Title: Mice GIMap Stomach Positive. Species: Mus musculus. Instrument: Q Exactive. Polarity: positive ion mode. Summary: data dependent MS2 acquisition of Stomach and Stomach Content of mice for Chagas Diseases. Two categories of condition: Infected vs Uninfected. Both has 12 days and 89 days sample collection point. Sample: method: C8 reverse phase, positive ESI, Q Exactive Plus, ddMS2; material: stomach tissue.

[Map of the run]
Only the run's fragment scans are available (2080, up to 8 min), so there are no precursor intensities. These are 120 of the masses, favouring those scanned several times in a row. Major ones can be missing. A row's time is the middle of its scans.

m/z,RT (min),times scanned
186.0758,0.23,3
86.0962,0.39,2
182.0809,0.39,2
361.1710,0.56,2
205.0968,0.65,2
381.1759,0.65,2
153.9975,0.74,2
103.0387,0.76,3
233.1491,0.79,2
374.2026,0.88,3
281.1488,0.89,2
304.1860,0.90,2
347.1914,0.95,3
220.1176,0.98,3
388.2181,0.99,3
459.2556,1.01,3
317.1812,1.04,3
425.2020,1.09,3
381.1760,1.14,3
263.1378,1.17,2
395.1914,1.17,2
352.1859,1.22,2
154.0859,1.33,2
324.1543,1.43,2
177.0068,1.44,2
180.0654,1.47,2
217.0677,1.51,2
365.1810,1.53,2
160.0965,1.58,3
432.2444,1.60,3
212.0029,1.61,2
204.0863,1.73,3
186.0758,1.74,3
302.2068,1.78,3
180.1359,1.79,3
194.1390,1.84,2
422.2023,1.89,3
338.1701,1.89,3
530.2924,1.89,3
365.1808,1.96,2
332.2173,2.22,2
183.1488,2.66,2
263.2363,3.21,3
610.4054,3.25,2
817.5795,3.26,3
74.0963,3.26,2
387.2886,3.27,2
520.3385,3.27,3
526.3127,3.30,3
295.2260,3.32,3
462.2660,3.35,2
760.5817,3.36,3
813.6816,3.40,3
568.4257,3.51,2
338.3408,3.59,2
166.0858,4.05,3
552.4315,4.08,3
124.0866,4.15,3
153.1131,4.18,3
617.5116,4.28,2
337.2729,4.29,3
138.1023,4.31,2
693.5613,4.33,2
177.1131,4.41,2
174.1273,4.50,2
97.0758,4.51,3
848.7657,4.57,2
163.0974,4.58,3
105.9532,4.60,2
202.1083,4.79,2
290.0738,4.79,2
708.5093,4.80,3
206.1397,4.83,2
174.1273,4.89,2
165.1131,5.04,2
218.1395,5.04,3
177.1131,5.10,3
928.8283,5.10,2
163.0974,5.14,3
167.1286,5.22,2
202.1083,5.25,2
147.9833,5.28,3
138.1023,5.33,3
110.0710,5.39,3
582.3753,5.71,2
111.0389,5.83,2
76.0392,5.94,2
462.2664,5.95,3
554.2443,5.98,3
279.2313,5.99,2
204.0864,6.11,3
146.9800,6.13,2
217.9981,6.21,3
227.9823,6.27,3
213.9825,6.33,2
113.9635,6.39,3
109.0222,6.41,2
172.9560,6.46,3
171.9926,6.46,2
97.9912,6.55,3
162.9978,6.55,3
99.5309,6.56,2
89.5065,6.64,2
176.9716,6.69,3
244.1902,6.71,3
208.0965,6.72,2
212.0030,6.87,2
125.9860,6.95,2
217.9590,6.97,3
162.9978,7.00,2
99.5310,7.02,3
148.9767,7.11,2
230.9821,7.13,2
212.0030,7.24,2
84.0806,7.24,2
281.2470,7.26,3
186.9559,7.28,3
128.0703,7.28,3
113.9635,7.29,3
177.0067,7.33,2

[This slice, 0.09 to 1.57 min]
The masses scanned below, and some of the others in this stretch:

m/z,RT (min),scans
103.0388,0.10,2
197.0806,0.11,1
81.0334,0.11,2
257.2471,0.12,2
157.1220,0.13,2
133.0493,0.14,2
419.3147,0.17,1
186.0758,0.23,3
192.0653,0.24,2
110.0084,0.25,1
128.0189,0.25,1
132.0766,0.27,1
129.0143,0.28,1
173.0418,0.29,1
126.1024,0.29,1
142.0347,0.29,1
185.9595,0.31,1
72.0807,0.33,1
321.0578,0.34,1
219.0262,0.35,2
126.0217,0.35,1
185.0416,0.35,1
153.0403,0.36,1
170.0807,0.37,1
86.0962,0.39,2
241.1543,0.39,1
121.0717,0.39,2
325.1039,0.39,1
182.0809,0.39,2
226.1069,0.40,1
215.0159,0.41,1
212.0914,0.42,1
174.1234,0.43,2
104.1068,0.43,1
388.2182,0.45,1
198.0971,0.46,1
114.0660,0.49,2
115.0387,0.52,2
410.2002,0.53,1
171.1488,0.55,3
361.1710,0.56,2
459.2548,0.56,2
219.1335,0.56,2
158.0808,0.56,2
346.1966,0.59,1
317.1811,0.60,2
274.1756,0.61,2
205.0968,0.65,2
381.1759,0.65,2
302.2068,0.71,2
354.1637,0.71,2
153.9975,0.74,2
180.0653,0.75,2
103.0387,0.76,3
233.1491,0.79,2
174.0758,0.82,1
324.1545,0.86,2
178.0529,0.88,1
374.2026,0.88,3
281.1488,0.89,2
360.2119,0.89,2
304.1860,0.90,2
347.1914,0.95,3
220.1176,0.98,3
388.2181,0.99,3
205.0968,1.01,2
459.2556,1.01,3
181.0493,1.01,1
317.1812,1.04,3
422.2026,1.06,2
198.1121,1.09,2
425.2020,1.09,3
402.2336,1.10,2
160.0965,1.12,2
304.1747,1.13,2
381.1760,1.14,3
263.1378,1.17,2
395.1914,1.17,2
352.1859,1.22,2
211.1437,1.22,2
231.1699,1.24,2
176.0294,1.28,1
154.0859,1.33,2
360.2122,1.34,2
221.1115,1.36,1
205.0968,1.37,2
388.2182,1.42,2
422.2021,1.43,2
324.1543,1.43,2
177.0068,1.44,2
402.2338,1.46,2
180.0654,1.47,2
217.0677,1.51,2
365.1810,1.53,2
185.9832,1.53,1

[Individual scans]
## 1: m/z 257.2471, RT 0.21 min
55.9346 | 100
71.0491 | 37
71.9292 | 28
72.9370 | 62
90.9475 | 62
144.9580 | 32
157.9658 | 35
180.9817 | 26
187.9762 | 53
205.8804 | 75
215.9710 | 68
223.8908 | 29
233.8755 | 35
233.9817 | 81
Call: Tentative composition C16H33O2+. Some main peaks are unassigned, so the spectrum may be mixed.

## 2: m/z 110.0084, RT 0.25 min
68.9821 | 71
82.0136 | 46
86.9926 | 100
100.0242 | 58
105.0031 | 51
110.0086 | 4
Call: Likely magnesium adduct ion: MgC3H4NO2+.

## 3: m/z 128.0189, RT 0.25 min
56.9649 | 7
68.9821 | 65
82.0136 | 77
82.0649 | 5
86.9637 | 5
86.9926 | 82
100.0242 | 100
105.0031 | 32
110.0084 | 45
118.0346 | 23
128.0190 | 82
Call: Likely magnesium adduct ion: MgC3H6NO3+.

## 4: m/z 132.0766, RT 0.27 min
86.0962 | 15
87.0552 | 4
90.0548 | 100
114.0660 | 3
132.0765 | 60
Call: [M+H]+ of C4H9N3O2, probably Creatine, CN(CC(=O)O)C(=N)N. Likely class: Carboxylic acids and derivatives.
Possible structures for C4H9N3O2 [M+H]+ (probability):
Creatine, CN(CC(=O)O)C(=N)N 0.89
not listed 0.11
Assigned peaks:
m/z 90.0548 C3H8NO2+ (CH2N2 lost)
m/z 132.0765 precursor

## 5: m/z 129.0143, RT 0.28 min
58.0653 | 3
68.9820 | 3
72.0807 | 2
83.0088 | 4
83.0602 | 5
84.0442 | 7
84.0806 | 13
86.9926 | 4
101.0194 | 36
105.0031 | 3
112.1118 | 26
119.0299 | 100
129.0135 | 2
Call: Likely magnesium adduct ion: MgC2H5N2O3+.

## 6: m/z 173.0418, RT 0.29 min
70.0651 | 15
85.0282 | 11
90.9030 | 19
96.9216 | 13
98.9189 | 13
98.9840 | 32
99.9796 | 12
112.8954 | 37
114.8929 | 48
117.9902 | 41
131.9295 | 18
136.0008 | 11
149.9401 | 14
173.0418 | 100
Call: Unknown.

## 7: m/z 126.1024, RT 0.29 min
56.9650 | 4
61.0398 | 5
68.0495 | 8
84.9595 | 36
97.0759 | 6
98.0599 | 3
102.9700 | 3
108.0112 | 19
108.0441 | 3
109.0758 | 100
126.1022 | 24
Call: Tentatively 1-Methylhistamine, Cn1cnc(CCN)c1 (C6H11N3, [M+H]+). This spectrum alone may not be enough to confirm it.
Possible structures for C6H11N3 [M+H]+ (probability):
1-Methylhistamine, Cn1cnc(CCN)c1 0.53
2-(2-methyl-1H-imidazol-5-yl)ethanamine, Cc1ncc(CCN)[nH]1 0.11
not listed 0.36
Assigned peaks:
m/z 68.0495 C4H6N+ (C2H6N2 lost)
m/z 97.0759 C5H9N2+ (CH3N lost)
m/z 109.0758 C6H9N2+ (NH3 lost)
m/z 126.1022 precursor

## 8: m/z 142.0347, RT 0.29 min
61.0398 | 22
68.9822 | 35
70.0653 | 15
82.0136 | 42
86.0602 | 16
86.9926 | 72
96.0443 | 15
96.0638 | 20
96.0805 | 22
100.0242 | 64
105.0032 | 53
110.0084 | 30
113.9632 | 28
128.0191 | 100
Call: Likely magnesium adduct ion: MgC4H8NO3+.

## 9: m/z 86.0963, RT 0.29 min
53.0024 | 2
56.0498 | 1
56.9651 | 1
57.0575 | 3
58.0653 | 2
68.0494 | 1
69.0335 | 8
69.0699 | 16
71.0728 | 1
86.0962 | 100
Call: Ion C5H12N+, likely [M+H]+ of C5H11N; structure open.
Possible structures for C5H11N [M+H]+ (probability):
pentan-2-imine, CCCC(C)=N 0.05
Piperidine, C1CCNCC1 0.05
2-methylbutan-1-imine, CCC(C)C=N 0.03
not listed 0.87
Assigned peaks:
m/z 56.0498 C3H6N+ (C2H6 lost)
m/z 58.0653 C3H8N+ (C2H4 lost)
m/z 69.0699 C5H9+ (NH3 lost)
m/z 86.0962 precursor

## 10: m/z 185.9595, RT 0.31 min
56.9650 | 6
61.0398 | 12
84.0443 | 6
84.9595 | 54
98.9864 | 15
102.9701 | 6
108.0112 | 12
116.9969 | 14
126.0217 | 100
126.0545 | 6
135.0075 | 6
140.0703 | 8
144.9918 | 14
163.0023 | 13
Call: Unassigned.

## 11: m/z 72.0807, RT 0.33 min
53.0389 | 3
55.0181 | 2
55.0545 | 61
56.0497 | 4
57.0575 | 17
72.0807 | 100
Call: The ion is C4H10N+.
Assigned peaks:
m/z 55.0545 C4H7+ (NH3 lost)
m/z 56.0497 C3H6N+ (CH4 lost)
m/z 72.0807 precursor

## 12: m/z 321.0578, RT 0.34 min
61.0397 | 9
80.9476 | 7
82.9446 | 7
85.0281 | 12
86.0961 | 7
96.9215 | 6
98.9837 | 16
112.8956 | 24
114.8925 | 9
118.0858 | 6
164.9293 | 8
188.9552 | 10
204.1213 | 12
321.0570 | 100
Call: Fragments with one fitting formula: 118.0858 C5H12NO2+, 86.0961 C5H12N+, 85.0281 C4H5O2+. Commonly read as 86.0961 (leucine or isoleucine immonium), though other structures fit.

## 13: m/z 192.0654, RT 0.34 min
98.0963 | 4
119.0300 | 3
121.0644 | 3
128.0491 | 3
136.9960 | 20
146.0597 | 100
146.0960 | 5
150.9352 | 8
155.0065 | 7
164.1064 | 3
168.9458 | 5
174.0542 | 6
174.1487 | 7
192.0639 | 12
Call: Ion C10H10NO3+, likely [M+H]+ of C10H9NO3; structure open.
Assigned peaks:
m/z 146.0597 C9H8NO+ (CH2O2 lost)
m/z 174.0542 C10H8NO2+ (H2O lost)
m/z 192.0639 precursor

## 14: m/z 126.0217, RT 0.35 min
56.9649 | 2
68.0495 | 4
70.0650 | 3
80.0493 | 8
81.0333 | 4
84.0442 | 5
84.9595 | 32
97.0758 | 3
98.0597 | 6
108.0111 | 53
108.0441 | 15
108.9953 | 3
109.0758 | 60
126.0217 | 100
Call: Best structure, with high confidence: Taurine, NCCS(=O)(=O)O (C2H7NO3S, [M+H]+).

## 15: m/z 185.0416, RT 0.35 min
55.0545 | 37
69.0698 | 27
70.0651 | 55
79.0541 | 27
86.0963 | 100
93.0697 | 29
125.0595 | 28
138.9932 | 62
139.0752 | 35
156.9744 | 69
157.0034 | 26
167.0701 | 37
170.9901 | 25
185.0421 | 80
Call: Fragments with one fitting formula: 55.0545 C4H7+.

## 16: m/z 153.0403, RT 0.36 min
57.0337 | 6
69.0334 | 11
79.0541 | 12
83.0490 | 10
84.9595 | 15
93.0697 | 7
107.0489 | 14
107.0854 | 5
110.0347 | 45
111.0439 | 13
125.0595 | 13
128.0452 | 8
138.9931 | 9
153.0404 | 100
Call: Ion C5H5N4O2+, likely [M+H]+ of C5H4N4O2; structure open.

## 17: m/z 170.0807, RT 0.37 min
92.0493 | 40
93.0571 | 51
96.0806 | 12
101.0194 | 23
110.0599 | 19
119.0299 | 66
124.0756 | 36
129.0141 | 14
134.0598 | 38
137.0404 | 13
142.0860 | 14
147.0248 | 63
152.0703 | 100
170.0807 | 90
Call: Ion C8H12NO3+, likely [M+H]+ of C8H11NO3; structure open.
Possible structures for C8H11NO3 [M+H]+ (probability):
pyridoxine, Cc1ncc(CO)c(CO)c1O 0.18
1-pyridin-3-ylpropane-1,2,3-triol, OCC(O)C(O)c1cccnc1 0.04
not listed 0.78
Assigned peaks:
m/z 92.0493 C6H6N+ (C2H6O3 lost)
m/z 93.0571 C6H7N+•
m/z 96.0806 C6H10N+ (C2H2O3 lost)
m/z 110.0599 C6H8NO+ (C2H4O2 lost)
m/z 124.0756 C7H10NO+ (CH2O2 lost)
m/z 134.0598 C8H8NO+ (2 H2O lost)
m/z 142.0860 C7H12NO2+ (CO lost)
m/z 152.0703 C8H10NO2+ (H2O lost)
m/z 170.0807 precursor

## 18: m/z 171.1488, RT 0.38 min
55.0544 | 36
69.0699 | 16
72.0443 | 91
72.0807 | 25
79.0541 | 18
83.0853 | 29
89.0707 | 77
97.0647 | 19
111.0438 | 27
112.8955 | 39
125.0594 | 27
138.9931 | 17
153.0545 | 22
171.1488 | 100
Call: Ion C9H19N2O+, likely [M+H]+ of C9H18N2O; structure open.
Possible structures for C9H18N2O [M+H]+ (probability):
3-Cyclohexyl-1,1-dimethylurea, CN(C)C(=O)NC1CCCCC1 0.15
not listed 0.85
Assigned peaks:
m/z 55.0544 C4H7+
m/z 69.0699 C5H9+
m/z 72.0443 C3H6NO+ (C6H13N lost)
m/z 72.0807 C4H10N+ (C5H9NO lost)
m/z 79.0541 C6H7+
m/z 83.0853 C6H11+ (C3H8N2O lost)
m/z 89.0707 C3H9N2O+ (C6H10 lost)
m/z 97.0647 C6H9O+ (C3H10N2 lost)
m/z 171.1488 precursor

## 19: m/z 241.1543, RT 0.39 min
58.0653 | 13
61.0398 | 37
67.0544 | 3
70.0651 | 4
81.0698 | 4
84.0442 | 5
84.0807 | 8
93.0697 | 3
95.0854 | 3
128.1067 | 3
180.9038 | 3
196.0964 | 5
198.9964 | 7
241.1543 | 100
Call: [M]+ of C12H21N2O3, probably N,N-dimethyl-prolyl-proline, C[N+]1(C)CCCC1C(=O)N1CCCC1C(=O)O.
Possible structures for C12H21N2O3 [M]+ (probability):
N,N-dimethyl-prolyl-proline, C[N+]1(C)CCCC1C(=O)N1CCCC1C(=O)O 0.72
not listed 0.28
Assigned peaks:
m/z 58.0653 C3H8N+ dimethyliminium
m/z 67.0544 C5H7+
m/z 70.0651 C4H8N+ pyrrolinium (proline/pyrrolidine immonium)
m/z 81.0698 C6H9+
m/z 84.0442 C4H6NO+
m/z 84.0807 C5H10N+
m/z 93.0697 C7H9+
m/z 95.0854 C7H11+
m/z 128.1067 C7H14NO+
m/z 196.0964 C10H14NO3+ (C2H7N lost)
m/z 241.1543 precursor

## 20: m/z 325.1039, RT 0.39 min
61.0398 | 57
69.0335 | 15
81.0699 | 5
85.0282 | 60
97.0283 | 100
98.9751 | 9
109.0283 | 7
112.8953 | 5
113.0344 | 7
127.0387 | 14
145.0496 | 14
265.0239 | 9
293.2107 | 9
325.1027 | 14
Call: Fragments with one fitting formula: 145.0496 C6H9O4+, 127.0387 C6H7O3+, 113.0344 C4H5N2O2+, 109.0283 C6H5O2+, 97.0283 C5H5O2+, 85.0282 C4H5O2+, 81.0699 C6H9+, 69.0335 C4H5O+.

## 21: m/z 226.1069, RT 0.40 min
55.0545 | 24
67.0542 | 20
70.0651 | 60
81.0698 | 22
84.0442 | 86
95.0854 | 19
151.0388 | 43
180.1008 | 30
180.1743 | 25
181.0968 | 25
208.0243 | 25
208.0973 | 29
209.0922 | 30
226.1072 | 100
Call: Ion C11H16NO4+, likely [M+H]+ of C11H15NO4; structure open.
Assigned peaks:
m/z 55.0545 C4H7+
m/z 67.0542 C5H7+
m/z 70.0651 C4H8N+
m/z 81.0698 C6H9+
m/z 84.0442 C4H6NO+
m/z 95.0854 C7H11+
m/z 151.0388 C8H7O3+ (C3H9NO lost)
m/z 180.1008 C10H14NO2+ (CH2O2 lost)
m/z 208.0973 C11H14NO3+ (H2O lost)
m/z 226.1072 precursor

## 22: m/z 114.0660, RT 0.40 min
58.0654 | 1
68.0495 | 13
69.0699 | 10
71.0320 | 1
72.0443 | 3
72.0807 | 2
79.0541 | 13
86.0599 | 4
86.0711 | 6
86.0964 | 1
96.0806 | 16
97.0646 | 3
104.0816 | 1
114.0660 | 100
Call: The ion is C4H8N3O+. This scan alone may not settle the call.

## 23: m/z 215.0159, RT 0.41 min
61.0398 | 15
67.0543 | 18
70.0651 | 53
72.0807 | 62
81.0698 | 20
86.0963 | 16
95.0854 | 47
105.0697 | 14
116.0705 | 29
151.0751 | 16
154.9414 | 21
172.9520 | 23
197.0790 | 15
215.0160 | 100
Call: Unassigned.

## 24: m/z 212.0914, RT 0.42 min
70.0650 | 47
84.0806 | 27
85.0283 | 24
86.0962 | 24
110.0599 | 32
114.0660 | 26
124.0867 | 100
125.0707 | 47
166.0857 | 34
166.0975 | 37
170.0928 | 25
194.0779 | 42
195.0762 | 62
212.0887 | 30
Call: Tentative composition C10H14NO4+.
Assigned peaks:
m/z 70.0650 C4H8N+
m/z 84.0806 C5H10N+
m/z 85.0283 C4H5O2+
m/z 110.0599 C6H8NO+
m/z 166.0857 C9H12NO2+ (CH2O2 lost)

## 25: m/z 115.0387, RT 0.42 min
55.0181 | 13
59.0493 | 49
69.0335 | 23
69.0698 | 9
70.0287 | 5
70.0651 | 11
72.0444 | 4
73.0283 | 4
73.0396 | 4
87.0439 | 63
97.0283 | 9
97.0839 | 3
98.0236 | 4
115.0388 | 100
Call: Precursor loses H2O to 97.0283, CO to 87.0439, CH2O2 to 69.0335, C2H4O2 to 55.0181. Fragments with one fitting formula: 97.0283 C5H5O2+, 87.0439 C4H7O2+, 73.0396 C2H5N2O+, 73.0283 C3H5O2+, 70.0287 C3H4NO+, 69.0335 C4H5O+, 59.0493 C3H7O+, 55.0181 C3H3O+.

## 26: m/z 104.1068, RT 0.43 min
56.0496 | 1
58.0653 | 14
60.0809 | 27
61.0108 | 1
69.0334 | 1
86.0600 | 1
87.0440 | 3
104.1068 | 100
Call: [M]+ of C5H14NO; a weak lead is Choline, C[N+](C)(C)CCO or something close to it. Likely class: Organonitrogen compounds.
Possible structures for C5H14NO [M]+ (probability):
Choline, C[N+](C)(C)CCO 0.47
not listed 0.53
Assigned peaks:
m/z 58.0653 C3H8N+ (C2H6O lost)
m/z 60.0809 C3H10N+ (C2H4O lost)
m/z 104.1068 precursor

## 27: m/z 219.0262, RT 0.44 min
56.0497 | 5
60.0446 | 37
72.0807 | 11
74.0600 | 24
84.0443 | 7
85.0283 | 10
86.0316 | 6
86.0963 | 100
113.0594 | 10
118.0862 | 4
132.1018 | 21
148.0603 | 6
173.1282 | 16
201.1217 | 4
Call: Fragments with one fitting formula: 85.0283 C4H5O2+, 84.0443 C4H6NO+, 74.0600 C3H8NO+, 60.0446 C2H6NO+, 56.0497 C3H6N+.

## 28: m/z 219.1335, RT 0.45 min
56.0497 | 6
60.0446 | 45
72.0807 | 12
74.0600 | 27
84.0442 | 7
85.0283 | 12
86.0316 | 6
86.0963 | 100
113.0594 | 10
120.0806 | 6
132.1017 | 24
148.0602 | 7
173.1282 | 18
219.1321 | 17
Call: Ion C9H19N2O4+, likely [M+H]+ of C9H18N2O4; structure open.
Assigned peaks:
m/z 56.0497 C3H6N+
m/z 60.0446 C2H6NO+
m/z 72.0807 C4H10N+
m/z 74.0600 C3H8NO+
m/z 84.0442 C4H6NO+
m/z 85.0283 C4H5O2+
m/z 86.0963 C5H12N+
m/z 113.0594 C6H9O2+
m/z 120.0806 C8H10N+
m/z 132.1017 C6H14NO2+ (C3H5NO2 lost)
m/z 148.0602 C5H10NO4+ (C4H9N lost)
m/z 173.1282 C8H17N2O2+ (CH2O2 lost)
m/z 219.1321 precursor

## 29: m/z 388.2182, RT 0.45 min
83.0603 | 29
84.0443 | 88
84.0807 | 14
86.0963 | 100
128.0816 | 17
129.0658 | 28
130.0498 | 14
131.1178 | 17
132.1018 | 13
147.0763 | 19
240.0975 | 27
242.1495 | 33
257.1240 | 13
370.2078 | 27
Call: [M+H]+ of C16H29N5O6; a weak lead is Gln-Gln-Leu, CC(C)CC(NC(=O)C(CCC(N)=O)NC(=O)C(N)CCC(N)=O)C(=O)O or something close to it. Likely class: Polypeptides.
Possible structures for C16H29N5O6 [M+H]+ (probability):
Gln-Gln-Leu, CC(C)CC(NC(=O)C(CCC(N)=O)NC(=O)C(N)CCC(N)=O)C(=O)O 0.43
Gln-Gln-Ile, CCC(C)C(NC(=O)C(CCC(N)=O)NC(=O)C(N)CCC(N)=O)C(=O)O 0.10
not listed 0.47
Assigned peaks:
m/z 83.0603 C4H7N2+
m/z 84.0443 C4H6NO+
m/z 84.0807 C5H10N+
m/z 86.0963 C5H12N+
m/z 128.0816 C5H10N3O+
m/z 129.0658 C5H9N2O2+
m/z 130.0498 C5H8NO3+
m/z 131.1178 C6H15N2O+
m/z 132.1018 C6H14NO2+
m/z 147.0763 C5H11N2O3+
m/z 240.0975 C10H14N3O4+
m/z 242.1495 C11H20N3O3+
m/z 257.1240 C10H17N4O4+
m/z 370.2078 C16H28N5O5+ (H2O lost)

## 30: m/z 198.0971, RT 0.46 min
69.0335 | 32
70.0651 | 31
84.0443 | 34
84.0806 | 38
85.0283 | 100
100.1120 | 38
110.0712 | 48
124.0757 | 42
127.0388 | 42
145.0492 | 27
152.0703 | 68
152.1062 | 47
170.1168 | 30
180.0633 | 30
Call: Tentative composition C6H16NO6+. This scan alone may not settle the call.
Assigned peaks:
m/z 69.0335 C4H5O+
m/z 70.0651 C4H8N+
m/z 84.0443 C4H6NO+
m/z 84.0806 C5H10N+
m/z 85.0283 C4H5O2+
m/z 127.0388 C6H7O3+
m/z 145.0492 C6H9O4+ (2 H2O + NH3 lost)

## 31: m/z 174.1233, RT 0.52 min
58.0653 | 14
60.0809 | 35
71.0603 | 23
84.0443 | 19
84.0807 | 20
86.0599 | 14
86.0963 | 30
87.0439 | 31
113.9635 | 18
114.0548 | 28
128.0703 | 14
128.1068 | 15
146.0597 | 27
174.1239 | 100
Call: Ion C7H16N3O2+, likely [M+H]+ of C7H15N3O2; structure open.
Possible structures for C7H15N3O2 [M+H]+ (probability):
CN=C(NC)NCCCC(=O)O (in silico) 0.18
C[N+](C)=C(N)NCCCC(=O)[O-] (in silico) 0.03
not listed 0.79
Assigned peaks:
m/z 58.0653 C3H8N+
m/z 60.0809 C3H10N+
m/z 71.0603 C3H7N2+
m/z 84.0443 C4H6NO+ (C3H10N2O lost)
m/z 84.0807 C5H10N+ (C2H6N2O2 lost)
m/z 86.0599 C4H8NO+ (C3H8N2O lost)
m/z 86.0963 C5H12N+ (C2H4N2O2 lost)
m/z 87.0439 C4H7O2+ (C3H9N3 lost)
m/z 114.0548 C5H8NO2+ (C2H8N2 lost)
m/z 128.0703 C6H10NO2+ (CH6N2 lost)
m/z 174.1239 precursor

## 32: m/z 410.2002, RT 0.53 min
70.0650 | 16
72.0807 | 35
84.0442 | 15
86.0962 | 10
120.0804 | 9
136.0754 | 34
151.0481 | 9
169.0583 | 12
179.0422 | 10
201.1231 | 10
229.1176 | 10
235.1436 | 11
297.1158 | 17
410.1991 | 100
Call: Comes out with scan 29, and the two masses fit one molecule, C16H29N5O6, as [M+H]+ there and [M+Na]+ here. Without that clue: [M+Na]+ of C16H29N5O6; a weak lead is Leu-Gln-Gln, CC(C)CC(N)C(=O)NC(CCC(N)=O)C(=O)NC(CCC(N)=O)C(=O)O or something close to it. Another ion of the same compound would help confirm this.
Assigned peaks:
m/z 70.0650 C4H8N+
m/z 72.0807 C4H10N+
m/z 84.0442 C4H6NO+
m/z 86.0962 C5H12N+
m/z 120.0804 C8H10N+
m/z 136.0754 C8H10NO+
m/z 151.0481 C5H8N2NaO2+
m/z 169.0583 C5H10N2NaO3+
m/z 179.0422 C6H8N2NaO3+
m/z 201.1231 C9H17N2O3+
m/z 229.1176 C10H17N2O4+
m/z 235.1436 C13H19N2O2+
m/z 297.1158 C10H18N4NaO5+
m/z 410.1991 precursor

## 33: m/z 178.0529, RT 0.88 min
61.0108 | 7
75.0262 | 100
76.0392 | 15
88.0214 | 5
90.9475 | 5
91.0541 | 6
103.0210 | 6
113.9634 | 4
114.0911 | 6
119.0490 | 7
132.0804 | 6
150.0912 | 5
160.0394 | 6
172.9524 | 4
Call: Tentative composition C6H12NO3S+. This spectrum alone may not be enough to confirm it.
Possible structures for C6H11NO3S [M+H]+ (probability):
2-(3-methylsulfanylpropanoylamino)acetic acid, CSCCC(=O)NCC(=O)O (in silico) 0.15
not listed 0.85
Assigned peaks:
m/z 61.0108 C2H5S+
m/z 75.0262 C3H7S+
m/z 76.0392 C2H6NO2+
m/z 88.0214 C3H6NS+ (C3H6O3 lost)
m/z 103.0210 C4H7OS+ (C2H5NO2 lost)
m/z 114.0911 C6H12NO+ (O2S lost)

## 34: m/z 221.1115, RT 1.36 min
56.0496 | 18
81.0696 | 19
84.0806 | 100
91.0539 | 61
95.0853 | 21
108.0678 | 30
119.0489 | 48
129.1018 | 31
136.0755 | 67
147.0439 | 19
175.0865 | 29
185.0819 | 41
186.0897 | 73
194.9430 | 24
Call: Fragments with one fitting formula: 129.1018 C6H13N2O+, 95.0853 C7H11+, 91.0539 C7H7+, 84.0806 C5H10N+, 81.0696 C6H9+, 56.0496 C3H6N+. Commonly read as 91.0539 (benzyl or tropylium), 84.0806 (lysine or pipecolate immonium), though other structures fit.

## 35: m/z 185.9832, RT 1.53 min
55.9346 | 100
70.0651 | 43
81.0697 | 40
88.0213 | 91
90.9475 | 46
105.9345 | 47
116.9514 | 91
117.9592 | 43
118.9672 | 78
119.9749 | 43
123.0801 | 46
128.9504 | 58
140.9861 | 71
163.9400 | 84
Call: No confident match or formula.

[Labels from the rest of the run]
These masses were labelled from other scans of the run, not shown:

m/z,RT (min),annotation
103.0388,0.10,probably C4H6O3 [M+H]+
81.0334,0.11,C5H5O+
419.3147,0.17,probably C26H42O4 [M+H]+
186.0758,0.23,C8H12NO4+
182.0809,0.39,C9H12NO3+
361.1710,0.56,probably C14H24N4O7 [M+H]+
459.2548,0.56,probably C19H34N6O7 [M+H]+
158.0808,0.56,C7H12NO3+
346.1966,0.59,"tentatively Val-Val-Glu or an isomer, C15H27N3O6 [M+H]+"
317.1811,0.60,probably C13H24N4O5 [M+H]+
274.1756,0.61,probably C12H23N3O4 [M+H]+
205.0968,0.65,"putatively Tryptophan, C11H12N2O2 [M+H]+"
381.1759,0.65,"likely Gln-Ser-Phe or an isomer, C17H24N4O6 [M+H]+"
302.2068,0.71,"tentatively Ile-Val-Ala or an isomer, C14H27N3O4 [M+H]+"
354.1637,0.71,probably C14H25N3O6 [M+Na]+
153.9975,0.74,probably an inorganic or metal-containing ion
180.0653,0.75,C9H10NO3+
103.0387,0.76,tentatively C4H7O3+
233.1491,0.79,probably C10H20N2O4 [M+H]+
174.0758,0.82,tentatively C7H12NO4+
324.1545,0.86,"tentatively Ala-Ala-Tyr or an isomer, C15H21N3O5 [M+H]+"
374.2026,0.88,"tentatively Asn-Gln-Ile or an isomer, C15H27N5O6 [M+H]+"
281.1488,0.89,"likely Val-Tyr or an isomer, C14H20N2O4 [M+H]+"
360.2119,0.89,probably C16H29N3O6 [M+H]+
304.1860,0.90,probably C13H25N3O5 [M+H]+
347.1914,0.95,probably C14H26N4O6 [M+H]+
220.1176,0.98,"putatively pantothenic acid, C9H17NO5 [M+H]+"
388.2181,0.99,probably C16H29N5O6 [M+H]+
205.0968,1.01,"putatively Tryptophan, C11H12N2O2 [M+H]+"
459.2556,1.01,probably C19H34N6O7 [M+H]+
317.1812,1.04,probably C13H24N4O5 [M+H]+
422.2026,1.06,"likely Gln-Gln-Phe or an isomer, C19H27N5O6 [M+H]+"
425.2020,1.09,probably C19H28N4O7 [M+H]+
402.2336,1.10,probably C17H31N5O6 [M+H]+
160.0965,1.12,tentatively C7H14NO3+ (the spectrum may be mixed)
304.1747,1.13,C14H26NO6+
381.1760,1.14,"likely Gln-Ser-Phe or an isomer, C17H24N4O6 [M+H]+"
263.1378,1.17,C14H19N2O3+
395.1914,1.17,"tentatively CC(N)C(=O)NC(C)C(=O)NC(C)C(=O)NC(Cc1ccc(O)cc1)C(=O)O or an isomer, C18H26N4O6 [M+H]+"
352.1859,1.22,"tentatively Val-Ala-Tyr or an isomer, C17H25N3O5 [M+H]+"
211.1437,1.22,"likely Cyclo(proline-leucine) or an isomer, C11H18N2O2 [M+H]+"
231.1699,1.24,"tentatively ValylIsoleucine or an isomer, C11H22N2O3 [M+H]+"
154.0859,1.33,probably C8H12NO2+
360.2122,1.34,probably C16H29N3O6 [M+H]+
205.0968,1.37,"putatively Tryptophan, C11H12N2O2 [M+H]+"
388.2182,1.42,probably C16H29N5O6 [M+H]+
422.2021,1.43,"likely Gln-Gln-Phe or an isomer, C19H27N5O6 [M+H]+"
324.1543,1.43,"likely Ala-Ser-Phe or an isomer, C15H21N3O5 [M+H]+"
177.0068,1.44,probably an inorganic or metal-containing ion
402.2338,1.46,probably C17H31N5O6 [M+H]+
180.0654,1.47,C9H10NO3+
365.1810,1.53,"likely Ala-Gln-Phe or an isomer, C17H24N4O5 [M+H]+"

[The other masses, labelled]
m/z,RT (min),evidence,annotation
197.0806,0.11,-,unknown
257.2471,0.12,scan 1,tentatively C16H33O2+ (the spectrum may be mixed)
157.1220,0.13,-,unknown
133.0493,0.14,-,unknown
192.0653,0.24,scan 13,probably C10H9NO3 [M+H]+
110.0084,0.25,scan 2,probably a magnesium adduct ion
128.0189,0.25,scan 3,probably a magnesium adduct ion
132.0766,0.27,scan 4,"likely Creatine, C4H9N3O2 [M+H]+"
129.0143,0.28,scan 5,probably a magnesium adduct ion
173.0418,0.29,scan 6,unknown
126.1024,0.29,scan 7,"tentatively 1-Methylhistamine, C6H11N3 [M+H]+"
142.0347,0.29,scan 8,probably a magnesium adduct ion
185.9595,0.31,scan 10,unknown
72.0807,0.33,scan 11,C4H10N+
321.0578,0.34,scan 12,unknown
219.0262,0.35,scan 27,unknown
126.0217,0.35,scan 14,"likely Taurine, C2H7NO3S [M+H]+"
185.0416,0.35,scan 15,unknown
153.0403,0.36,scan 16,probably C5H4N4O2 [M+H]+
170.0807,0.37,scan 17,probably C8H11NO3 [M+H]+
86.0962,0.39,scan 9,probably C5H11N [M+H]+
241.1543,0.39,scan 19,"likely N,N-dimethyl-prolyl-proline, C12H21N2O3 [M]+"
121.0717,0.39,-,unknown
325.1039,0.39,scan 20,unknown
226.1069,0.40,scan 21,probably C11H15NO4 [M+H]+
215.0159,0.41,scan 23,unknown
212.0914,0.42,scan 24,tentatively C10H14NO4+
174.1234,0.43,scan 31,probably C7H15N3O2 [M+H]+
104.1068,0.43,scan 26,"tentatively Choline or an isomer, C5H14NO [M]+"
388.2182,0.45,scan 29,"tentatively Gln-Gln-Leu or an isomer, C16H29N5O6 [M+H]+"
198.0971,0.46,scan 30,tentatively C6H16NO6+
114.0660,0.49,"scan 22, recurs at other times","probably C4H8N3O+ (perhaps background, or a peak's tail)"
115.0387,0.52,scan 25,unknown
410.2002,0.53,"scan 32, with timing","tentatively Leu-Gln-Gln or an isomer, C16H29N5O6 [M+Na]+, though it may just be [M+Na]+ of the molecule that gives 388.2182 (tentatively Gln-Gln-Leu or an isomer)"
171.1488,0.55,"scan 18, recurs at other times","probably C9H18N2O [M+H]+ (perhaps background, or a peak's tail)"
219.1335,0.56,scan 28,probably C9H18N2O4 [M+H]+
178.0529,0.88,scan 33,tentatively C6H12NO3S+
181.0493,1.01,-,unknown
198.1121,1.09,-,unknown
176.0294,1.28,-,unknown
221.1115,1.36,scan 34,unknown
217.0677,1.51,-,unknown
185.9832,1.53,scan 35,unknown